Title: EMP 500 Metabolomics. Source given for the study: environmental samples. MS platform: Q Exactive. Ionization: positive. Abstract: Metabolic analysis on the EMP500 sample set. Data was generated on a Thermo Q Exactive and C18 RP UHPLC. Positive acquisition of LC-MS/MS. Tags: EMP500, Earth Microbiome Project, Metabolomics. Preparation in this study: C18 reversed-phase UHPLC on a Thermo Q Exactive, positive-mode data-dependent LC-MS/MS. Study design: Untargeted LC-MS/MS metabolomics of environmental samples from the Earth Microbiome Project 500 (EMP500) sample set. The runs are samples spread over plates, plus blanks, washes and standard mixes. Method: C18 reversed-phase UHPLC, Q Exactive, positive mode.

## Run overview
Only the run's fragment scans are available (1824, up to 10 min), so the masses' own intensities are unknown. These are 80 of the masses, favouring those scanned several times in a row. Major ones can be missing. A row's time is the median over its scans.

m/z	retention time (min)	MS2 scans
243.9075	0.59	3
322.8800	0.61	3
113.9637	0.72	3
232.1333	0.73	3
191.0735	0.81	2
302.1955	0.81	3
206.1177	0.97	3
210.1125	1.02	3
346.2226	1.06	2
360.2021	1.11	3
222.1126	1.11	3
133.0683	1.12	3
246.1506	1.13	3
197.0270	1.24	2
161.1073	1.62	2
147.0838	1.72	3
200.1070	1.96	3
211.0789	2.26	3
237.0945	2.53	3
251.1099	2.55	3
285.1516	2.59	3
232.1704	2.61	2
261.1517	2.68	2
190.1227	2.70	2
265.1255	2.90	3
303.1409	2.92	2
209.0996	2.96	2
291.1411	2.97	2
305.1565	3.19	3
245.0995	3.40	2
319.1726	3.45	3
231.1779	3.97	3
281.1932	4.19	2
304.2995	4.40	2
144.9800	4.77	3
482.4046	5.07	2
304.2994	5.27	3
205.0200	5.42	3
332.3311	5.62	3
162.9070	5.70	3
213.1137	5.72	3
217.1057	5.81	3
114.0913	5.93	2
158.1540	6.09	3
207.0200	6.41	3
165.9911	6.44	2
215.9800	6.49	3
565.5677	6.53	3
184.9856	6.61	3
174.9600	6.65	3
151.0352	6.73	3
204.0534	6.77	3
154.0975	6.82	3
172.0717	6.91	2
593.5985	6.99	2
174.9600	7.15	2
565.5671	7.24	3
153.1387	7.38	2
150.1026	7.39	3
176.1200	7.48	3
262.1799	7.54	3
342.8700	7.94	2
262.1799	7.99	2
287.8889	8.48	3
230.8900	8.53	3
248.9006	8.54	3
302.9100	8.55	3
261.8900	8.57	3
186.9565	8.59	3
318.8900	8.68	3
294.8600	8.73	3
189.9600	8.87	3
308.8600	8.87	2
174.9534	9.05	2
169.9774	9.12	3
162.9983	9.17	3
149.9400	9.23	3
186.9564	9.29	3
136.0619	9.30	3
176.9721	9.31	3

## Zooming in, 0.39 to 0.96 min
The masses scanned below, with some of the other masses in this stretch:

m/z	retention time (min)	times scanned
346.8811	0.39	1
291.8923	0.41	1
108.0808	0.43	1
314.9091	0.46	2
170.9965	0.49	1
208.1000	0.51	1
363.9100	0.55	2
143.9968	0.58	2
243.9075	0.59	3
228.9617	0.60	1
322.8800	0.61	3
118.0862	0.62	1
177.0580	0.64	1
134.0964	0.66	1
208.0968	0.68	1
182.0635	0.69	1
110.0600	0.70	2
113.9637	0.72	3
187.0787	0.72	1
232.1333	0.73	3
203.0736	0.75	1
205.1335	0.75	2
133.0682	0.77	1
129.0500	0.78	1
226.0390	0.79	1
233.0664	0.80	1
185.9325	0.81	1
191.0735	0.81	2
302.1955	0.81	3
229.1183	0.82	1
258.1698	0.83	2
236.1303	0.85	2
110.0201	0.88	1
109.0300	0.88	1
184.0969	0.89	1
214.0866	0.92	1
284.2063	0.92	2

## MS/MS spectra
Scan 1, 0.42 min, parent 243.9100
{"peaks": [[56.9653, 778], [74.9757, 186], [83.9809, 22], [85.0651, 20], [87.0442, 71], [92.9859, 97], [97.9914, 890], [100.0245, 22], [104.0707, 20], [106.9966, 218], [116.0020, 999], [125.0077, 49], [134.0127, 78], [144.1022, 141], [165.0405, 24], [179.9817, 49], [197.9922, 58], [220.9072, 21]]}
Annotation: Formula: undetermined. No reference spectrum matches.

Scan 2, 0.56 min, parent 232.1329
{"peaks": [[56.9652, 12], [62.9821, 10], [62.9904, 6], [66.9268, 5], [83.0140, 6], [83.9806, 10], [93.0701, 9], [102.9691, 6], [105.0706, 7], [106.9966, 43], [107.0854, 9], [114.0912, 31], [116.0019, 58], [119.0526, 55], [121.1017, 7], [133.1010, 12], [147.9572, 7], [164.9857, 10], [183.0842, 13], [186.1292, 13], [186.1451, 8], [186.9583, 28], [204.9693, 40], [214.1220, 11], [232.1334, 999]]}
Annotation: Losses from the precursor: H2O to 214.1220. Fragments with one fitting formula: 133.1010 C10H13+, 121.1017 C9H13+, 107.0854 C8H11+, 105.0706 C8H9+, 93.0701 C7H9+. Formula: undetermined. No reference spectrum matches.

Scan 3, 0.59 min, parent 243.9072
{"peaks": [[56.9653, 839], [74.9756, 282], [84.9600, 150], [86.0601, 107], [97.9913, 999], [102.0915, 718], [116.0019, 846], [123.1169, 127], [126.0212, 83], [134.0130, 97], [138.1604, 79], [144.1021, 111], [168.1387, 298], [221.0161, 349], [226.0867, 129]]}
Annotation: Formula: undetermined. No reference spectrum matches.

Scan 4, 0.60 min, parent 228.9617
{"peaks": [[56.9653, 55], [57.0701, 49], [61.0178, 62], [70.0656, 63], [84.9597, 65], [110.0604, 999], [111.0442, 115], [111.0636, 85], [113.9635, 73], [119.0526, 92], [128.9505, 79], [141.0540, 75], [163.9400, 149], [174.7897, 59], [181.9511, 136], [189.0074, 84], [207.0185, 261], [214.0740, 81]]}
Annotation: Formula: undetermined. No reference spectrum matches.

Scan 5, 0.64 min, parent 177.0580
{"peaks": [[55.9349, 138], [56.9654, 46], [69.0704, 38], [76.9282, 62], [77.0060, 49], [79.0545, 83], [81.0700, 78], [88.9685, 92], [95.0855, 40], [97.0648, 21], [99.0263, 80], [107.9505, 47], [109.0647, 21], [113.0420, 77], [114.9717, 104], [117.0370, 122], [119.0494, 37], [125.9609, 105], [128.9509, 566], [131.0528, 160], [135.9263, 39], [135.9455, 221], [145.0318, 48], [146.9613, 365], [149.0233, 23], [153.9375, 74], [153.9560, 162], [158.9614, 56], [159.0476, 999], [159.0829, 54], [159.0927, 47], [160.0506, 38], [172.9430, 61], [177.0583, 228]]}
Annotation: Ion C7H13O3S+, likely [M+H]+ of C7H12O3S; structure open.

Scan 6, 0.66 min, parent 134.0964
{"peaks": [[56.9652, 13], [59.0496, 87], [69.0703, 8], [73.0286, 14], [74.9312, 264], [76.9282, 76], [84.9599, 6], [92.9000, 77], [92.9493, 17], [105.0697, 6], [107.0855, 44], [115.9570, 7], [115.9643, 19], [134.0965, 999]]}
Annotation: Ion formula probably C9H12N+. This scan alone may not settle the call.

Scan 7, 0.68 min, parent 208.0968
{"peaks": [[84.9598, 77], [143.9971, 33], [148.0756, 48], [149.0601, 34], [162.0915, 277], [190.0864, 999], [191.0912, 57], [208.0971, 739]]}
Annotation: Ion C11H14NO3+, likely [M+H]+ of C11H13NO3; structure open.
Peak assignments: 208.0971: precursor | 190.0864: C11H12NO2+ (H2O lost) | 162.0915: C10H12NO+ (CH2O2 lost) | 148.0756: C9H10NO+ (C2H4O2 lost)

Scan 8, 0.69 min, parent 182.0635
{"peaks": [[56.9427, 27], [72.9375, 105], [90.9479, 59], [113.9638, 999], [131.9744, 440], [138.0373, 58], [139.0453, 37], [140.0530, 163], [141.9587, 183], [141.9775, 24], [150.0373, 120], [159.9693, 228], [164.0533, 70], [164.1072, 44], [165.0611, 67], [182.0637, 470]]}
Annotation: Losses from the precursor: CH4O to 150.0373, C2H2O to 140.0530. Formula: undetermined. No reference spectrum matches.

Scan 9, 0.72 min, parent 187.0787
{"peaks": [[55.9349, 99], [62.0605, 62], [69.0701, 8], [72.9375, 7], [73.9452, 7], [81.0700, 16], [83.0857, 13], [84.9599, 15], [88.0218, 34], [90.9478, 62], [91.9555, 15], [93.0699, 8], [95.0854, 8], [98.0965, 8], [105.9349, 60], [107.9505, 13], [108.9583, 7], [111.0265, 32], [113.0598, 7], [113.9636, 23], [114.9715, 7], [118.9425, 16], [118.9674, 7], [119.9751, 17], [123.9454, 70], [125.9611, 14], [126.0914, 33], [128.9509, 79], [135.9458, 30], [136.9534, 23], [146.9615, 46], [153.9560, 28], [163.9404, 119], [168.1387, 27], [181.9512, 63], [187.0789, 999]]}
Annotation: Reads as iron adduct ion (FeC8H19O+).

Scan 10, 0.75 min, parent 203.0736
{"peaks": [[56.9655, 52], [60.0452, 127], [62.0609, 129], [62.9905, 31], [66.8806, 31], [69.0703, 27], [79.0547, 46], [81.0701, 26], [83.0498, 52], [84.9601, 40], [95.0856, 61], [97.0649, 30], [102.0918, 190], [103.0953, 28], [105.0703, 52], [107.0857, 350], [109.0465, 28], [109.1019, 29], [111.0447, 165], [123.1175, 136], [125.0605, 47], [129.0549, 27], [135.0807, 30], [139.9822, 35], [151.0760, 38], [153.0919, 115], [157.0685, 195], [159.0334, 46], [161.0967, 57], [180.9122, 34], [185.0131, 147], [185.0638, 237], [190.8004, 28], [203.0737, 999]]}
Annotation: Ion formula probably C9H15O3S+.
Peak assignments: 203.0737: precursor | 185.0638: C9H13O2S+ (H2O lost) | 157.0685: C8H13OS+ (CH2O2 lost) | 153.0919: C9H13O2+ (H2OS lost) | 151.0760: C9H11O2+ | 135.0807: C9H11O+ | 129.0549: C6H9O3+ (C3H6S lost) | 125.0605: C7H9O2+ (C2H6OS lost) | 123.1175: C9H15+ (SO3 lost) | 111.0447: C6H7O2+ (C3H8OS lost) | 109.1019: C8H13+ (CH2O3S lost) | 107.0857: C8H11+ (CH4O3S lost) | 105.0703: C8H9+ | 97.0649: C6H9O+ | 95.0856: C7H11+ | 83.0498: C5H7O+ | 81.0701: C6H9+ | 79.0547: C6H7+ | 69.0703: C5H9+ | 62.9905: CH3OS+

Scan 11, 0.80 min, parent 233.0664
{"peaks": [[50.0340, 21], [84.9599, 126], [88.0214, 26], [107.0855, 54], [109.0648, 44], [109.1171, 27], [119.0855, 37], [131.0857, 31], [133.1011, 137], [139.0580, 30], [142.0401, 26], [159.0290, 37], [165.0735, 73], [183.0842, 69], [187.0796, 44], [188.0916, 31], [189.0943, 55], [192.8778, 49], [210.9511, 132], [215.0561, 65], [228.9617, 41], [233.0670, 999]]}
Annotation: Losses from the precursor: H2O to 215.0561. Formula: undetermined. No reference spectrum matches.

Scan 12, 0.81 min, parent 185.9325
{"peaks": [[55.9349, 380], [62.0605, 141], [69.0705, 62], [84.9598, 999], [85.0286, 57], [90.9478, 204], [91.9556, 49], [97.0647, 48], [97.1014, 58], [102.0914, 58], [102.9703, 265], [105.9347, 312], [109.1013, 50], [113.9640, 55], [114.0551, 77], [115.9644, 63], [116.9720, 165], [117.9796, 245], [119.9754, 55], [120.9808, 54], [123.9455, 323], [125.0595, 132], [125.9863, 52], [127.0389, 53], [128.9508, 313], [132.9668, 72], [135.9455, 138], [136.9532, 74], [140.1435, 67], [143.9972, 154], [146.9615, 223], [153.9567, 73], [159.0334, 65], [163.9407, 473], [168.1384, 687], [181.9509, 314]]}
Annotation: Likely inorganic or metal-containing ion.

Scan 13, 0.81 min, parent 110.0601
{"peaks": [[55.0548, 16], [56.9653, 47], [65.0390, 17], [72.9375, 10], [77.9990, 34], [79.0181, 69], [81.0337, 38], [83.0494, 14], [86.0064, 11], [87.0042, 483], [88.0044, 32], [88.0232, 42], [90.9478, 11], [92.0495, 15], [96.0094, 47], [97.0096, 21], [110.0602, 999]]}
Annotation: Ion formula probably C6H8NO+. Possibly formed in the source.

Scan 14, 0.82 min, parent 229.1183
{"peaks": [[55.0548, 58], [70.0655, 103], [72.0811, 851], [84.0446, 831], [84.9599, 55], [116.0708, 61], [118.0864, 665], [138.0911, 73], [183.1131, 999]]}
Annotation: Ion formula C10H17N2O4+; adduct and structure open. Likely class: Carboxylic acids and derivatives.
Peak assignments: 183.1131: C9H15N2O2+ (CH2O2 lost) | 138.0911: C8H12NO+ (C2H5NO3 lost) | 118.0864: C5H12NO2+ | 116.0708: C5H10NO2+ | 84.0446: C4H6NO+ | 72.0811: C4H10N+ | 70.0655: C4H8N+ | 55.0548: C4H7+
Chance of each structure for C10H16N2O4 [M+H]+: 29% Pyroglutamylvaline, CC(C)C(NC(=O)C1CCC(=O)N1)C(=O)O | 7% 3-(3,6-dioxo-5-propan-2-ylpiperazin-2-yl)propanoic acid, CC(C)C1NC(=O)C(CCC(=O)O)NC1=O | 64% other

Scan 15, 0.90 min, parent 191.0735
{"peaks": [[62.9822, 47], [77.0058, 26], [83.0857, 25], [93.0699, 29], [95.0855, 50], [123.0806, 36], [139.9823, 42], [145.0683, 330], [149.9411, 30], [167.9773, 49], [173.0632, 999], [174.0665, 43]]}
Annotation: Ion formula probably C8H15O3S+.
Peak assignments: 173.0632: C8H13O2S+ (H2O lost) | 145.0683: C7H13OS+ (CH2O2 lost) | 95.0855: C7H11+ (CH4O3S lost)

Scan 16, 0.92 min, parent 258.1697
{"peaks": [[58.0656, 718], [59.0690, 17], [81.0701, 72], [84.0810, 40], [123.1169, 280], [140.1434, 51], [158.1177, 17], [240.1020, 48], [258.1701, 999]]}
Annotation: Ion C13H24NO4+, likely [M+H]+ of C13H23NO4; structure open.
Peak assignments: 258.1701: precursor | 140.1434: C9H18N+ | 123.1169: C9H15+ | 84.0810: C5H10N+ | 81.0701: C6H9+ | 58.0656: C3H8N+
Chance of each structure for C13H23NO4 [M+H]+: 39% 4-oxo-4-(2,2,6,6-tetramethylpiperidin-4-yl)oxybutanoic acid, CC1(C)CC(OC(=O)CCC(=O)O)CC(C)(C)N1 | 7% COC(=O)CC(=O)OC1CC(C)(C)NC(C)(C)C1 | 54% other

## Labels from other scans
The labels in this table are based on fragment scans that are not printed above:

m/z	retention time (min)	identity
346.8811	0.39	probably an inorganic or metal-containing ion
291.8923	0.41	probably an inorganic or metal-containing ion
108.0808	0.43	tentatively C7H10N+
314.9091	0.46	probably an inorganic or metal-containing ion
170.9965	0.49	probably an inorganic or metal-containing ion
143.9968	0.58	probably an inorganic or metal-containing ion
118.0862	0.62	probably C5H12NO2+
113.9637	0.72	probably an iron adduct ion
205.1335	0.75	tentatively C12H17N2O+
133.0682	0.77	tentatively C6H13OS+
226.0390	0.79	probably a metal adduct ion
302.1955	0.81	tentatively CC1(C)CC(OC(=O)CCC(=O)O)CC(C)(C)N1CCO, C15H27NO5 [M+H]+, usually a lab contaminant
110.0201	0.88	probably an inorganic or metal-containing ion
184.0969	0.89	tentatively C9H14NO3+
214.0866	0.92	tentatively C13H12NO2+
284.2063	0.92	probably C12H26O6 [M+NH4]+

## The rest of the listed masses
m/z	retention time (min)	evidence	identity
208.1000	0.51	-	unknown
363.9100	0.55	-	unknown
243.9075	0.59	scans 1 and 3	unknown
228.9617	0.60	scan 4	unknown
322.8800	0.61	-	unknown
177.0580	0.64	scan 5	probably C7H12O3S [M+H]+
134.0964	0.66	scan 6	tentatively C9H12N+
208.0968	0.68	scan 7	probably C11H13NO3 [M+H]+
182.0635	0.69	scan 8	unknown
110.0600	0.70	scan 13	tentatively C6H8NO+
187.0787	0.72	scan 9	probably an iron adduct ion
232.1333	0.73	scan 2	unknown
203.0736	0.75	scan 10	tentatively C9H15O3S+
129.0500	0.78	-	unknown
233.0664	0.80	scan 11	unknown
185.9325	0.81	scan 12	probably an inorganic or metal-containing ion
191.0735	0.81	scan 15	tentatively C8H15O3S+
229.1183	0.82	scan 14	C10H17N2O4+
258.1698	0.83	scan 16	probably C13H23NO4 [M+H]+
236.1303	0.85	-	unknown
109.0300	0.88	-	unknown